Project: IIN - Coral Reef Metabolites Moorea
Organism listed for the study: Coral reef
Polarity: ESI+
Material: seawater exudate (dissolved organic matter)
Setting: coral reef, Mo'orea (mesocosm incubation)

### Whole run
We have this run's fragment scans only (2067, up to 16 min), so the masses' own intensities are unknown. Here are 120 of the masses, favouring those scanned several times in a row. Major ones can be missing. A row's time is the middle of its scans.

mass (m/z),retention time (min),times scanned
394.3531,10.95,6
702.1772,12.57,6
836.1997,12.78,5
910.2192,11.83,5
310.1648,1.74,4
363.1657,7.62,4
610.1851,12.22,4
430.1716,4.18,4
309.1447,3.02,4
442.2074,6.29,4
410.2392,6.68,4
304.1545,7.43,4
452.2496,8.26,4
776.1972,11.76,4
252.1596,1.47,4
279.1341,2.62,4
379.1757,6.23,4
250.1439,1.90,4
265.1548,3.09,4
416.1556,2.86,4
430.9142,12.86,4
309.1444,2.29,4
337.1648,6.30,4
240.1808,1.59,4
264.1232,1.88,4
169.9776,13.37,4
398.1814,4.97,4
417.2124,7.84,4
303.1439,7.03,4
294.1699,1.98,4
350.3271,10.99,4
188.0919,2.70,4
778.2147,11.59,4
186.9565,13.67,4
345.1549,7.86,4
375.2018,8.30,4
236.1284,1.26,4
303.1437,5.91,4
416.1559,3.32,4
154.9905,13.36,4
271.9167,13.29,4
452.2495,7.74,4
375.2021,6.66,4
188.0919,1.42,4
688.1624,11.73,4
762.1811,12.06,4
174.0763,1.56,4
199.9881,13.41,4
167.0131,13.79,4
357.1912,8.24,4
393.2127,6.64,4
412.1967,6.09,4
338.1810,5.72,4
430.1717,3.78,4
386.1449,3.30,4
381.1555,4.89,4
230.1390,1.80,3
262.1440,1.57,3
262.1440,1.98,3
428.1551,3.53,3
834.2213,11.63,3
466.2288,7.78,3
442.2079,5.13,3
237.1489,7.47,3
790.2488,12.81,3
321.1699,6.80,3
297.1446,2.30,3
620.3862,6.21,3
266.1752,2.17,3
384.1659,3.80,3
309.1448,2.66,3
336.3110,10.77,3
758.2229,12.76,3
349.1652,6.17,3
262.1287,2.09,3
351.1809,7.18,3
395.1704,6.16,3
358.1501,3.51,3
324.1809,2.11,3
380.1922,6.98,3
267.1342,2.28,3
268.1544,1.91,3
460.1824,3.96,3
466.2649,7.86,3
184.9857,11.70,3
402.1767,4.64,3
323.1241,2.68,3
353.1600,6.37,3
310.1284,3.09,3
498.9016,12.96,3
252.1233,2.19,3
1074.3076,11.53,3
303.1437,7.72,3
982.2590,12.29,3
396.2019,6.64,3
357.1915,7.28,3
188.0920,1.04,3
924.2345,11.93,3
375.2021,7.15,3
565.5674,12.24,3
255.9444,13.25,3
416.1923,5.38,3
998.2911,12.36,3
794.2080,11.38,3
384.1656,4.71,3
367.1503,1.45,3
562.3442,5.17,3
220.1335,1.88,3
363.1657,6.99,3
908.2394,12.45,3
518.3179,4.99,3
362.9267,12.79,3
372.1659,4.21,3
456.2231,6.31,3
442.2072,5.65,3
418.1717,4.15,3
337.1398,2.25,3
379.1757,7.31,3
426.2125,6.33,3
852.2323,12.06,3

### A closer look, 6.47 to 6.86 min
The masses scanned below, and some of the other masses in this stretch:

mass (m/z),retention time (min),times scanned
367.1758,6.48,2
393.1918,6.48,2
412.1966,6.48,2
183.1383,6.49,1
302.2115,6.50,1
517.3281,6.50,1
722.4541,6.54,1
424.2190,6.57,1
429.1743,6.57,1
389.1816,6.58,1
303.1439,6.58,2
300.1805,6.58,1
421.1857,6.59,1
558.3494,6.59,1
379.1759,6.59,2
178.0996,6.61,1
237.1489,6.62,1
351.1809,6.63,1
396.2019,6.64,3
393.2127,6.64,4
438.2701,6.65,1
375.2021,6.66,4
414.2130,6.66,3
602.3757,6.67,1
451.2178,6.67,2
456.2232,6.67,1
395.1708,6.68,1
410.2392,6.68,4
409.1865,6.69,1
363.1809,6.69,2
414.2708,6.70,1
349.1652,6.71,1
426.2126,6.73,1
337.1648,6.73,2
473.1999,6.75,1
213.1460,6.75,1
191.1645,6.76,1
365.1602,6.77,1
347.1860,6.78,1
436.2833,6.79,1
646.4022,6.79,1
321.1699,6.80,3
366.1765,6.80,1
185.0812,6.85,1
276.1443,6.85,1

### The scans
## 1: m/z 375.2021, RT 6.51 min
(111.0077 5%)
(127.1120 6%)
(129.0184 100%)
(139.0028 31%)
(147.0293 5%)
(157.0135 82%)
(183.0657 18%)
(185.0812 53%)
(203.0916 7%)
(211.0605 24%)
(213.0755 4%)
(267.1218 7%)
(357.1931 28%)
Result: Ion C18H31O8+, likely [M+H]+ of C18H30O8; structure open. Likely class: Carboxylic acids and derivatives.
Annotated peaks:
- 111.0077 = C5H3O3+
- 127.1120 = C8H15O+
- 129.0184 = C5H5O4+
- 147.0293 = C5H7O5+
- 157.0135 = C6H5O5+
- 183.0657 = C9H11O4+
- 185.0812 = C9H13O4+
- 203.0916 = C9H15O5+
- 213.0755 = C10H13O5+

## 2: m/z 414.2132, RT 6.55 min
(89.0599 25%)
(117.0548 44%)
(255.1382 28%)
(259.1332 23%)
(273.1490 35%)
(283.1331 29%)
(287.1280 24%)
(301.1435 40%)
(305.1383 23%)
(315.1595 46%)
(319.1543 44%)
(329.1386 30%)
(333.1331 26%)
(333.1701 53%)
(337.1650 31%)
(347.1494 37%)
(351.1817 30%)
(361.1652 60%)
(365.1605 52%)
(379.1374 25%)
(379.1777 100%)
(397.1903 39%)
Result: Ion C20H32NO8+, likely [M+NH4]+ of C20H28O8; structure open.
Annotated peaks:
- 89.0599 = C4H9O2+
- 117.0548 = C5H9O3+
- 255.1382 = C17H19O2+
- 273.1490 = C17H21O3+
- 283.1331 = C18H19O3+
- 287.1280 = C17H19O4+
- 301.1435 = C18H21O4+
- 305.1383 = C17H21O5+
- 315.1595 = C19H23O4+
- 319.1543 = C18H23O5+
- 329.1386 = C19H21O5+
- 333.1331 = C18H21O6+
- 333.1701 = C19H25O5+
- 337.1650 = C18H25O6+ (C2H7NO2 lost)
- 347.1494 = C19H23O6+
- 351.1817 = C19H27O6+ (CH5NO2 lost)
- 361.1652 = C20H25O6+ (2 H2O + NH3 lost)
- 365.1605 = C19H25O7+

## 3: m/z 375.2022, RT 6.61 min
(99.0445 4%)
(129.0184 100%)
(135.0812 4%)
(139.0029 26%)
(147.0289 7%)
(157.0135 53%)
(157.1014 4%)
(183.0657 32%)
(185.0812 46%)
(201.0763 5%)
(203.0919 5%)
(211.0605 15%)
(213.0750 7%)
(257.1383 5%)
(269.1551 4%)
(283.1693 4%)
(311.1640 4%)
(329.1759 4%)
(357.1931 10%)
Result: Ion C18H31O8+, likely [M+H]+ of C18H30O8; structure open. Likely class: Carboxylic acids and derivatives.
Annotated peaks:
- 99.0445 = C5H7O2+
- 129.0184 = C5H5O4+
- 135.0812 = C9H11O+
- 147.0289 = C5H7O5+
- 157.0135 = C6H5O5+
- 157.1014 = C12H13+
- 183.0657 = C9H11O4+
- 185.0812 = C9H13O4+
- 201.0763 = C9H13O5+
- 203.0919 = C9H15O5+
- 213.0750 = C10H13O5+
- 257.1383 = C13H21O5+

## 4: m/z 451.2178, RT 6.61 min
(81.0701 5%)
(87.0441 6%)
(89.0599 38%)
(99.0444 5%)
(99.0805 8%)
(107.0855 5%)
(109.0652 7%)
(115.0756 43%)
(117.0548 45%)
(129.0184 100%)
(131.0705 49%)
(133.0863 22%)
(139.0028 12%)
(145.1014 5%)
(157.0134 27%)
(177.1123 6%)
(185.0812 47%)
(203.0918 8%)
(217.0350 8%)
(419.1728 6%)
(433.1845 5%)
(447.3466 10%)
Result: Ion C20H35O11+, likely [M+H]+ of C20H34O11; structure open.
Annotated peaks:
- 81.0701 = C6H9+
- 87.0441 = C4H7O2+
- 89.0599 = C4H9O2+
- 99.0444 = C5H7O2+
- 99.0805 = C6H11O+
- 107.0855 = C8H11+
- 109.0652 = C7H9O+
- 115.0756 = C6H11O2+
- 117.0548 = C5H9O3+
- 129.0184 = C5H5O4+
- 131.0705 = C6H11O3+
- 133.0863 = C6H13O3+
- 145.1014 = C11H13+
- 157.0134 = C6H5O5+
- 177.1123 = C8H17O4+
- 185.0812 = C9H13O4+
- 203.0918 = C9H15O5+
- 217.0350 = C8H9O7+

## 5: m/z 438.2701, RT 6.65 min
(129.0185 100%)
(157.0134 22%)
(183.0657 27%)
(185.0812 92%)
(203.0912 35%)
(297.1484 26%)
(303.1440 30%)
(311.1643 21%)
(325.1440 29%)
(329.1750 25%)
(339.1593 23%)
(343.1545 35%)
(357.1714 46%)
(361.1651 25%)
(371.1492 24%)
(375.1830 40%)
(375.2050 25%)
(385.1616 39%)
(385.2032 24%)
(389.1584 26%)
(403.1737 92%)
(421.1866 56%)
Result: Ion C20H40NO9+, likely [M+NH4]+ of C20H36O9; structure open. Much of the strong signal is not assigned to this ion.

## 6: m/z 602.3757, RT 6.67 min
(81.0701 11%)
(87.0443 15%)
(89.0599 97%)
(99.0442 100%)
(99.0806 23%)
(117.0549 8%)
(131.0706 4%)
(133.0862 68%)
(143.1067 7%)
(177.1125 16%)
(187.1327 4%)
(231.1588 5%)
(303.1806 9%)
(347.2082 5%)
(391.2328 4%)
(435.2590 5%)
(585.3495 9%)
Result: Ion C27H56NO13+, likely [M+NH4]+ of C27H52O13; structure open.
Annotated peaks:
- 81.0701 = C6H9+
- 87.0443 = C4H7O2+
- 89.0599 = C4H9O2+
- 99.0442 = C5H7O2+
- 99.0806 = C6H11O+
- 117.0549 = C5H9O3+
- 131.0706 = C6H11O3+
- 133.0862 = C6H13O3+
- 143.1067 = C8H15O2+
- 177.1125 = C8H17O4+
- 187.1327 = C10H19O3+
- 231.1588 = C12H23O4+
- 303.1806 = C15H27O6+
- 585.3495 = C27H53O13+ (NH3 lost)

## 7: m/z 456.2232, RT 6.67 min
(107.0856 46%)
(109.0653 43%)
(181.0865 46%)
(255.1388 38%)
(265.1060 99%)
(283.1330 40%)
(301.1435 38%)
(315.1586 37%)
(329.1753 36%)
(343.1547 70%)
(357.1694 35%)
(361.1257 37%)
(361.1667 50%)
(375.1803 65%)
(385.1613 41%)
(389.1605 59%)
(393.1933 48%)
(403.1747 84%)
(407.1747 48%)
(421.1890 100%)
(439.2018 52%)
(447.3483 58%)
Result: The ion is C22H34NO9+.
Annotated peaks:
- 107.0856 = C8H11+
- 109.0653 = C7H9O+
- 181.0865 = C10H13O3+
- 315.1586 = C19H23O4+
- 329.1753 = C20H25O4+
- 343.1547 = C20H23O5+
- 357.1694 = C21H25O5+
- 375.1803 = C21H27O6+
- 389.1605 = C21H25O7+
- 403.1747 = C22H27O7+ (2 H2O + NH3 lost)

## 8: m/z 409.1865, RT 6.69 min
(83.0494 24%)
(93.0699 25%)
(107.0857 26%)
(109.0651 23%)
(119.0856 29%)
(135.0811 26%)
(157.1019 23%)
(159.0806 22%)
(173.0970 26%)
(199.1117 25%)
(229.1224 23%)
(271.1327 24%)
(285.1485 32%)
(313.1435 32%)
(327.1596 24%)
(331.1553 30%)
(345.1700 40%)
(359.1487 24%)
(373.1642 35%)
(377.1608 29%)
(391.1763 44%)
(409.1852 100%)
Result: The ion is C21H29O8+. Likely class: Prenol lipids.
Annotated peaks:
- 83.0494 = C5H7O+
- 93.0699 = C7H9+
- 107.0857 = C8H11+
- 109.0651 = C7H9O+
- 119.0856 = C9H11+
- 135.0811 = C9H11O+
- 157.1019 = C12H13+
- 159.0806 = C11H11O+
- 173.0970 = C12H13O+
- 199.1117 = C14H15O+
- 229.1224 = C15H17O2+
- 271.1327 = C17H19O3+
- 285.1485 = C18H21O3+
- 313.1435 = C19H21O4+
- 327.1596 = C20H23O4+
- 331.1553 = C19H23O5+ (C2H6O3 lost)
- 345.1700 = C20H25O5+ (CH2O2 + H2O lost)
- 359.1487 = C20H23O6+
- 373.1642 = C21H25O6+ (2 H2O lost)
- 377.1608 = C20H25O7+ (CH4O lost)
- 391.1763 = C21H27O7+ (H2O lost)
- 409.1852 = C21H29O8+ precursor

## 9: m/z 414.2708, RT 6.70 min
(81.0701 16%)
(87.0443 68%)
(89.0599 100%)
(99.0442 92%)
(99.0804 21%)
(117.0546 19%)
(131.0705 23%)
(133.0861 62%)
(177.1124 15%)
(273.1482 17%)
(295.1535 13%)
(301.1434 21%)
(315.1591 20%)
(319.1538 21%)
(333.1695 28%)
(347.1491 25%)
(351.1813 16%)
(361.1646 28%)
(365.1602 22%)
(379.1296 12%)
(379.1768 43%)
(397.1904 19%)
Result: Ion formula probably C18H40NO9+.
Annotated peaks:
- 81.0701 = C6H9+
- 87.0443 = C4H7O2+
- 89.0599 = C4H9O2+
- 99.0442 = C5H7O2+
- 99.0804 = C6H11O+
- 117.0546 = C5H9O3+
- 131.0705 = C6H11O3+
- 133.0861 = C6H13O3+
- 177.1124 = C8H17O4+

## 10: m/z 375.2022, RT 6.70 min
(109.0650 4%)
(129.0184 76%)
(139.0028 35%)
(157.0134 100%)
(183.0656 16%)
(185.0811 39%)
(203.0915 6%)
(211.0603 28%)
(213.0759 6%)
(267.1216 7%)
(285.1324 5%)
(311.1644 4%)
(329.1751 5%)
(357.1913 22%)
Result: Ion C18H31O8+, likely [M+H]+ of C18H30O8; structure open. Likely class: Carboxylic acids and derivatives.
Annotated peaks:
- 109.0650 = C7H9O+
- 129.0184 = C5H5O4+
- 157.0134 = C6H5O5+
- 183.0656 = C9H11O4+
- 185.0811 = C9H13O4+
- 203.0915 = C9H15O5+
- 213.0759 = C10H13O5+
- 357.1913 = C18H29O7+ (H2O lost)

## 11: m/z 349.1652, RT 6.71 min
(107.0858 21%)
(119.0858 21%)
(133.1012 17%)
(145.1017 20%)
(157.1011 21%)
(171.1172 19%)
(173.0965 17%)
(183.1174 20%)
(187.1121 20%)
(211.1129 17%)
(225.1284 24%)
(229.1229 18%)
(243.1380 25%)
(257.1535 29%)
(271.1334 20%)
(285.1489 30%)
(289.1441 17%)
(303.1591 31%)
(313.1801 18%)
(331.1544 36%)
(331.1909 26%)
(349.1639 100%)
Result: The ion is C19H25O6+.
Annotated peaks:
- 107.0858 = C8H11+
- 119.0858 = C9H11+
- 133.1012 = C10H13+
- 145.1017 = C11H13+
- 157.1011 = C12H13+
- 171.1172 = C13H15+
- 173.0965 = C12H13O+
- 183.1174 = C14H15+
- 187.1121 = C13H15O+
- 211.1129 = C15H15O+
- 225.1284 = C16H17O+
- 229.1229 = C15H17O2+
- 243.1380 = C16H19O2+
- 257.1535 = C17H21O2+ (C2H4O4 lost)
- 271.1334 = C17H19O3+ (C2H6O3 lost)
- 285.1489 = C18H21O3+ (CH2O2 + H2O lost)
- 289.1441 = C17H21O4+ (C2H4O2 lost)
- 303.1591 = C18H23O4+ (CH2O2 lost)
- 331.1544 = C19H23O5+ (H2O lost)
- 349.1639 = C19H25O6+ precursor

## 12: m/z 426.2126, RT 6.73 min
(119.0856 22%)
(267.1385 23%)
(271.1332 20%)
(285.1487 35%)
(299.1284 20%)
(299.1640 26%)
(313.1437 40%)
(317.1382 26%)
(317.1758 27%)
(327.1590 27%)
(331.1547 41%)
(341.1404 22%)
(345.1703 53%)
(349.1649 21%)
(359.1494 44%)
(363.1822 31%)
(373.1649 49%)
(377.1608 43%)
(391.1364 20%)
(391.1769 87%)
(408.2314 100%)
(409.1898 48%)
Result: Ion C21H32NO8+, likely [M+NH4]+ of C21H28O8; structure open.
Annotated peaks:
- 119.0856 = C9H11+
- 267.1385 = C18H19O2+
- 285.1487 = C18H21O3+
- 299.1284 = C18H19O4+
- 299.1640 = C19H23O3+
- 313.1437 = C19H21O4+
- 317.1382 = C18H21O5+
- 317.1758 = C19H25O4+
- 327.1590 = C20H23O4+
- 331.1547 = C19H23O5+
- 345.1703 = C20H25O5+
- 349.1649 = C19H25O6+ (C2H7NO2 lost)
- 359.1494 = C20H23O6+
- 373.1649 = C21H25O6+ (2 H2O + NH3 lost)
- 377.1608 = C20H25O7+
- 391.1769 = C21H27O7+ (H2O + NH3 lost)

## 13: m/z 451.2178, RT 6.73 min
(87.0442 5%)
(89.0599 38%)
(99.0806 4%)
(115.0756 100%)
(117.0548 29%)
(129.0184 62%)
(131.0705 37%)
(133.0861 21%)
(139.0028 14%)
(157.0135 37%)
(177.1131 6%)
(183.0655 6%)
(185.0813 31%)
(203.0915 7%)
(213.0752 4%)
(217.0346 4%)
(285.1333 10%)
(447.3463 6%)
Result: Ion C20H35O11+, likely [M+H]+ of C20H34O11; structure open.
Annotated peaks:
- 87.0442 = C4H7O2+
- 89.0599 = C4H9O2+
- 99.0806 = C6H11O+
- 115.0756 = C6H11O2+
- 117.0548 = C5H9O3+
- 129.0184 = C5H5O4+
- 131.0705 = C6H11O3+
- 133.0861 = C6H13O3+
- 157.0135 = C6H5O5+
- 177.1131 = C8H17O4+
- 183.0655 = C9H11O4+
- 185.0813 = C9H13O4+
- 203.0915 = C9H15O5+
- 213.0752 = C10H13O5+
- 217.0346 = C8H9O7+
- 285.1333 = C14H21O6+

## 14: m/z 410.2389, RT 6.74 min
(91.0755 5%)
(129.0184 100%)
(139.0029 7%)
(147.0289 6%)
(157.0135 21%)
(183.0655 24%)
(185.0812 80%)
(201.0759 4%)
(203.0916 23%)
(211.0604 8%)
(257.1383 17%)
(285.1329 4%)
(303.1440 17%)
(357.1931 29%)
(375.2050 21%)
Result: Ion C18H36NO9+, likely [M+NH4]+ of C18H32O9; structure open. Likely class: Carboxylic acids and derivatives.
Annotated peaks:
- 91.0755 = C4H11O2+
- 129.0184 = C5H5O4+
- 147.0289 = C5H7O5+
- 157.0135 = C6H5O5+
- 183.0655 = C9H11O4+
- 185.0812 = C9H13O4+
- 201.0759 = C9H13O5+
- 203.0916 = C9H15O5+
- 211.0604 = C10H11O5+

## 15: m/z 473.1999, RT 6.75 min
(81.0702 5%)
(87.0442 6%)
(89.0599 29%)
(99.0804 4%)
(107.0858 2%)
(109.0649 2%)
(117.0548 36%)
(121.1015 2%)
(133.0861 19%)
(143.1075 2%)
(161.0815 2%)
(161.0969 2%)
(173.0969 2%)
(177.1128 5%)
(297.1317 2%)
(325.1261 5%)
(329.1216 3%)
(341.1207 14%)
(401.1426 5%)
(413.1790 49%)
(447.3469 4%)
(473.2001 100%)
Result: Elutes with scan 4, and the two masses fit one molecule, C20H34O11, as [M+H]+ there and [M+Na]+ here. So this ion is probably C20H34NaO11+.
Annotated peaks:
- 81.0702 = C6H9+
- 87.0442 = C4H7O2+
- 89.0599 = C4H9O2+
- 99.0804 = C6H11O+
- 107.0858 = C8H11+
- 109.0649 = C7H9O+
- 117.0548 = C5H9O3+
- 121.1015 = C9H13+
- 133.0861 = C6H13O3+
- 143.1075 = C8H15O2+
- 161.0815 = C7H13O4+
- 161.0969 = C11H13O+
- 173.0969 = C12H13O+
- 177.1128 = C8H17O4+
- 297.1317 = C13H22NaO6+
- 325.1261 = C14H22NaO7+
- 329.1216 = C13H22NaO8+
- 341.1207 = C14H22NaO8+
- 401.1426 = C16H26NaO10+ (C4H8O lost)
- 413.1790 = C18H30NaO9+ (C2H4O2 lost)
- 473.2001 = C20H34NaO11+ precursor

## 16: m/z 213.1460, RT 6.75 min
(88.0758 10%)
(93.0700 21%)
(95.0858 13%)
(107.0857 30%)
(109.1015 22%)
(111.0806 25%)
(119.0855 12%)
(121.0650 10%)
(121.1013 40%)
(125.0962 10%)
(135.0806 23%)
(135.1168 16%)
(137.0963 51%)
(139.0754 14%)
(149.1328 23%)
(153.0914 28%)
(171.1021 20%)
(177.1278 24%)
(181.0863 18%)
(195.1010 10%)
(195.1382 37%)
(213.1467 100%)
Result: Ion formula probably C10H22NaO3+. Another ion of the same compound would help confirm this.

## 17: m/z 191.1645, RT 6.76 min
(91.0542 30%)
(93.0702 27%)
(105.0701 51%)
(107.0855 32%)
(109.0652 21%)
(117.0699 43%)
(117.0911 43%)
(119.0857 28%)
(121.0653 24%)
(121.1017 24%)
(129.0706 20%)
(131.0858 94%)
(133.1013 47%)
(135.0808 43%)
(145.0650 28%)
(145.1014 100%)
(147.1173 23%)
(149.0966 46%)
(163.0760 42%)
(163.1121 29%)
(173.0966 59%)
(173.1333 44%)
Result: Ion C10H23O3+, likely [M+H]+ of C10H22O3; structure open. Much of the strong signal is not assigned to this ion.

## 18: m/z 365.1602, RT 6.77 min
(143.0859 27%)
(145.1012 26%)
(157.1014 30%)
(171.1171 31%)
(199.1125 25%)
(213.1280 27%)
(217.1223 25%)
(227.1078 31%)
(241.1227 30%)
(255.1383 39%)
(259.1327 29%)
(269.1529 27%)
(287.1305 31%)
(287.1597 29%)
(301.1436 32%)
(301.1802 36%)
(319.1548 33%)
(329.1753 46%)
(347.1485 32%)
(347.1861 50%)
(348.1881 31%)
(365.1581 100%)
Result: Ion C19H25O7+, likely [M+H]+ of C19H24O7; structure open.
Ranked candidates for C19H24O7 [M+H]+:
- Nagilactone B, CC(C)c1oc(=O)cc2c1C(O)C1OC(=O)C3(C)CC(O)C(O)C2(C)C13, p=0.04
- CC1C2OC(=O)C1C1(C)C(=O)C=C3C4(C)OC4C(O)C(O)C3(C)C1C2O, p=0.03
- COC(=O)C1C2C3(C)CC(O)C(O)C2(OC3=O)C2CCC3CC12CC3=O, p=0.03
- not listed, p=0.90
Annotated peaks:
- 143.0859 = C11H11+
- 145.1012 = C11H13+
- 157.1014 = C12H13+
- 171.1171 = C13H15+
- 199.1125 = C14H15O+
- 213.1280 = C15H17O+
- 217.1223 = C14H17O2+
- 227.1078 = C15H15O2+
- 241.1227 = C16H17O2+
- 255.1383 = C17H19O2+
- 259.1327 = C16H19O3+
- 269.1529 = C18H21O2+ (CH4O5 lost)
- 301.1436 = C18H21O4+ (CH2O2 + H2O lost)
- 319.1548 = C18H23O5+ (CH2O2 lost)
- 347.1485 = C19H23O6+ (H2O lost)
- 365.1581 = C19H25O7+ precursor

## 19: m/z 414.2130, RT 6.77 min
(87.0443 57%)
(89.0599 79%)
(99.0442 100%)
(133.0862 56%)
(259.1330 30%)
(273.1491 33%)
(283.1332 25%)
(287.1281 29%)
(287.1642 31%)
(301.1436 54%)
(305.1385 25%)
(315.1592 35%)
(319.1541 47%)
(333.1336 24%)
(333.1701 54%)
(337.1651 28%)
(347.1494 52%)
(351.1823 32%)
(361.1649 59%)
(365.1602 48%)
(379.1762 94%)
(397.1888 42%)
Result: Ion C20H32NO8+, likely [M+NH4]+ of C20H28O8; structure open.
Annotated peaks:
- 87.0443 = C4H7O2+
- 89.0599 = C4H9O2+
- 99.0442 = C5H7O2+
- 133.0862 = C6H13O3+
- 273.1491 = C17H21O3+
- 283.1332 = C18H19O3+
- 287.1281 = C17H19O4+
- 287.1642 = C18H23O3+
- 301.1436 = C18H21O4+
- 305.1385 = C17H21O5+
- 315.1592 = C19H23O4+
- 319.1541 = C18H23O5+
- 333.1336 = C18H21O6+
- 333.1701 = C19H25O5+
- 337.1651 = C18H25O6+ (C2H7NO2 lost)
- 347.1494 = C19H23O6+
- 361.1649 = C20H25O6+ (2 H2O + NH3 lost)
- 365.1602 = C19H25O7+
- 379.1762 = C20H27O7+ (H2O + NH3 lost)

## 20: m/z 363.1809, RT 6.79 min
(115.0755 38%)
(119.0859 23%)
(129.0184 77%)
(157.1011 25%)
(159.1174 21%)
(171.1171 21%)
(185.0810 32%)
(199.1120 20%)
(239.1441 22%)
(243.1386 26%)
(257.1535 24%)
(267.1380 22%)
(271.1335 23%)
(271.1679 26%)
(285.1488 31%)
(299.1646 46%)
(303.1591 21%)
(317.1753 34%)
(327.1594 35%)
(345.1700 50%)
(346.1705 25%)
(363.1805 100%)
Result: The ion is C20H27O6+.
Annotated peaks:
- 115.0755 = C6H11O2+
- 119.0859 = C9H11+
- 129.0184 = C5H5O4+
- 157.1011 = C12H13+
- 159.1174 = C12H15+
- 171.1171 = C13H15+
- 185.0810 = C9H13O4+
- 199.1120 = C14H15O+
- 239.1441 = C17H19O+
- 243.1386 = C16H19O2+
- 257.1535 = C17H21O2+
- 267.1380 = C18H19O2+
- 271.1335 = C17H19O3+ (C3H8O3 lost)
- 285.1488 = C18H21O3+ (C2H6O3 lost)
- 299.1646 = C19H23O3+ (CH2O2 + H2O lost)
- 303.1591 = C18H23O4+ (C2H4O2 lost)
- 317.1753 = C19H25O4+ (CH2O2 lost)
- 327.1594 = C20H23O4+ (2 H2O lost)
- 345.1700 = C20H25O5+ (H2O lost)
- 363.1805 = C20H27O6+ precursor

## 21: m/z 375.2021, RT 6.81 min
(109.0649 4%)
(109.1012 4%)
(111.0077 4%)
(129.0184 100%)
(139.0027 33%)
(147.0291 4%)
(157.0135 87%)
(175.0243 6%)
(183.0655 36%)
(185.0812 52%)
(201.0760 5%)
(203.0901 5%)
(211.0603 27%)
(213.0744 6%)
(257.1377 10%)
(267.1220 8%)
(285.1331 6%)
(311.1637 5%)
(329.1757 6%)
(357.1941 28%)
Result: Comes out with scan 14, and together they fit one molecule, C18H32O9, as [M+NH4]+ there and [M+H-H2O]+ here. That would make the ion C18H31O8+.
Annotated peaks:
- 109.0649 = C7H9O+
- 109.1012 = C8H13+
- 111.0077 = C5H3O3+
- 129.0184 = C5H5O4+
- 147.0291 = C5H7O5+
- 157.0135 = C6H5O5+
- 175.0243 = C6H7O6+
- 183.0655 = C9H11O4+
- 185.0812 = C9H13O4+
- 201.0760 = C9H13O5+
- 257.1377 = C13H21O5+
- 285.1331 = C14H21O6+ (C4H10O2 lost)

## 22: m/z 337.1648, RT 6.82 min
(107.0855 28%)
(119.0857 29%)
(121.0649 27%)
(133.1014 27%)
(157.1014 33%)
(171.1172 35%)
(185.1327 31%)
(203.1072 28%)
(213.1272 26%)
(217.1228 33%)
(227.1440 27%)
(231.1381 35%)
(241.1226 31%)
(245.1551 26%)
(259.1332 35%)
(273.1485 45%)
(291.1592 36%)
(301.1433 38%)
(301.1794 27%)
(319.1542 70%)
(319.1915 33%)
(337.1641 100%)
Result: The ion is C18H25O6+.
Annotated peaks:
- 107.0855 = C8H11+
- 119.0857 = C9H11+
- 121.0649 = C8H9O+
- 133.1014 = C10H13+
- 157.1014 = C12H13+
- 171.1172 = C13H15+
- 185.1327 = C14H17+
- 203.1072 = C13H15O2+
- 213.1272 = C15H17O+
- 217.1228 = C14H17O2+
- 227.1440 = C16H19O+
- 231.1381 = C15H19O2+
- 241.1226 = C16H17O2+
- 259.1332 = C16H19O3+ (C2H6O3 lost)
- 273.1485 = C17H21O3+ (CH2O2 + H2O lost)
- 291.1592 = C17H23O4+ (CH2O2 lost)
- 301.1433 = C18H21O4+ (2 H2O lost)
- 319.1542 = C18H23O5+ (H2O lost)
- 337.1641 = C18H25O6+ precursor

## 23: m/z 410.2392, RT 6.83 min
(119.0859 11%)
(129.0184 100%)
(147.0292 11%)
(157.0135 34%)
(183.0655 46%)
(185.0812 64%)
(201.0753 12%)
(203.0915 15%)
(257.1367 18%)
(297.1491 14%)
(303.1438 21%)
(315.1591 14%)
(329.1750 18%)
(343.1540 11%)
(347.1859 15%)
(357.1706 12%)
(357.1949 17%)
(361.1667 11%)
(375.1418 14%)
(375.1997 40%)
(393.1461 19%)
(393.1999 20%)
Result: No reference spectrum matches. No confident formula. Small ions: 157.0135 C6H5O5+, 147.0292 C5H7O5+, 129.0184 C5H5O4+, 119.0859 C9H11+.

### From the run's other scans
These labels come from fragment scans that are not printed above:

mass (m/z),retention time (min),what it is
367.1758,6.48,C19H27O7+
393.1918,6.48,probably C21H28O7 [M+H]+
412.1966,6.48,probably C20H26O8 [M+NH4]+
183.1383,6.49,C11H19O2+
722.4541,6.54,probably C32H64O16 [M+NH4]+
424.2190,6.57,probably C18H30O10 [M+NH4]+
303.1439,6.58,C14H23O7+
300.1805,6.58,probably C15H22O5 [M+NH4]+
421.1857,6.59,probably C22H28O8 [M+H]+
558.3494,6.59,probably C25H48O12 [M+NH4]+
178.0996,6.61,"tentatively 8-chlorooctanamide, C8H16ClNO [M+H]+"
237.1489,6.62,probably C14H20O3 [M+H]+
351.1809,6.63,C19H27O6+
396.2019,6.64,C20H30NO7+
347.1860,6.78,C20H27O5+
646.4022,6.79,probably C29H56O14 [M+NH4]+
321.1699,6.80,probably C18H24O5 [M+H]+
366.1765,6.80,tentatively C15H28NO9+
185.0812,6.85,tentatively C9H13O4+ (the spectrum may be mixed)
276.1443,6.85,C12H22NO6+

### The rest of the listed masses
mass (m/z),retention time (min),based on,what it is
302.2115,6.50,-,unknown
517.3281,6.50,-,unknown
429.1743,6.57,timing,probably [M+Na]+ of the molecule that gives 424.2190 (C18H30O10)
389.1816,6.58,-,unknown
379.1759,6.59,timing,probably [M+H-H2O]+ of the molecule that gives 414.2130 (C20H28O8)
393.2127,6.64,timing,probably [M+H]+ of the molecule that gives 410.2392 (C18H32O9)
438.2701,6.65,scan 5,probably C20H36O9 [M+NH4]+ (the spectrum may be mixed)
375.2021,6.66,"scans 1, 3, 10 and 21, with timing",probably [M+H-H2O]+ of the molecule that gives 410.2392 (C18H32O9)
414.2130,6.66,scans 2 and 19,probably C20H28O8 [M+NH4]+
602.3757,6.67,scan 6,probably C27H52O13 [M+NH4]+
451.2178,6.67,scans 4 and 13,probably C20H34O11 [M+H]+
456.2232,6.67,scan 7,C22H34NO9+
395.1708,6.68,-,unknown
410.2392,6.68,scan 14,probably C18H32O9 [M+NH4]+
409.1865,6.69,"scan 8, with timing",probably [M+H]+ of the molecule that gives 426.2126 (C21H28O8)
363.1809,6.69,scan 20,C20H27O6+
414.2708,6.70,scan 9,tentatively C18H40NO9+
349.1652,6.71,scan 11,C19H25O6+
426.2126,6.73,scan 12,probably C21H28O8 [M+NH4]+
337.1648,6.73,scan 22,C18H25O6+
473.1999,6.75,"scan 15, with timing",probably [M+Na]+ of the molecule that gives 451.2178 (C20H34O11)
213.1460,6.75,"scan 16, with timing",probably [M+Na]+ of the molecule that gives 191.1645 (C10H22O3)
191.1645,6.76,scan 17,probably C10H22O3 [M+H]+ (the spectrum may be mixed)
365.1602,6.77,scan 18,probably C19H24O7 [M+H]+
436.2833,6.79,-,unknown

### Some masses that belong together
- At 6.57 min, 2 masses probably come from one molecule, C18H30O10: 424.2190 [M+NH4]+ and 429.1743 [M+Na]+.
- At 6.66 min, 2 masses probably come from one molecule, C20H28O8: 414.2130 [M+NH4]+ and 379.1759 [M+H-H2O]+.
- At 6.67 min, 2 masses probably come from one molecule, C20H34O11: 451.2178 [M+H]+ and 473.1999 [M+Na]+.
- At 6.68 min, 3 masses probably come from one molecule, C18H32O9: 410.2392 [M+NH4]+, 393.2127 [M+H]+ and 375.2021 [M+H-H2O]+.
- At 6.73 min, 2 masses probably come from one molecule, C21H28O8: 426.2126 [M+NH4]+ and 409.1865 [M+H]+.
- At 6.76 min, 2 masses probably come from one molecule, C10H22O3: 191.1645 [M+H]+ and 213.1460 [M+Na]+.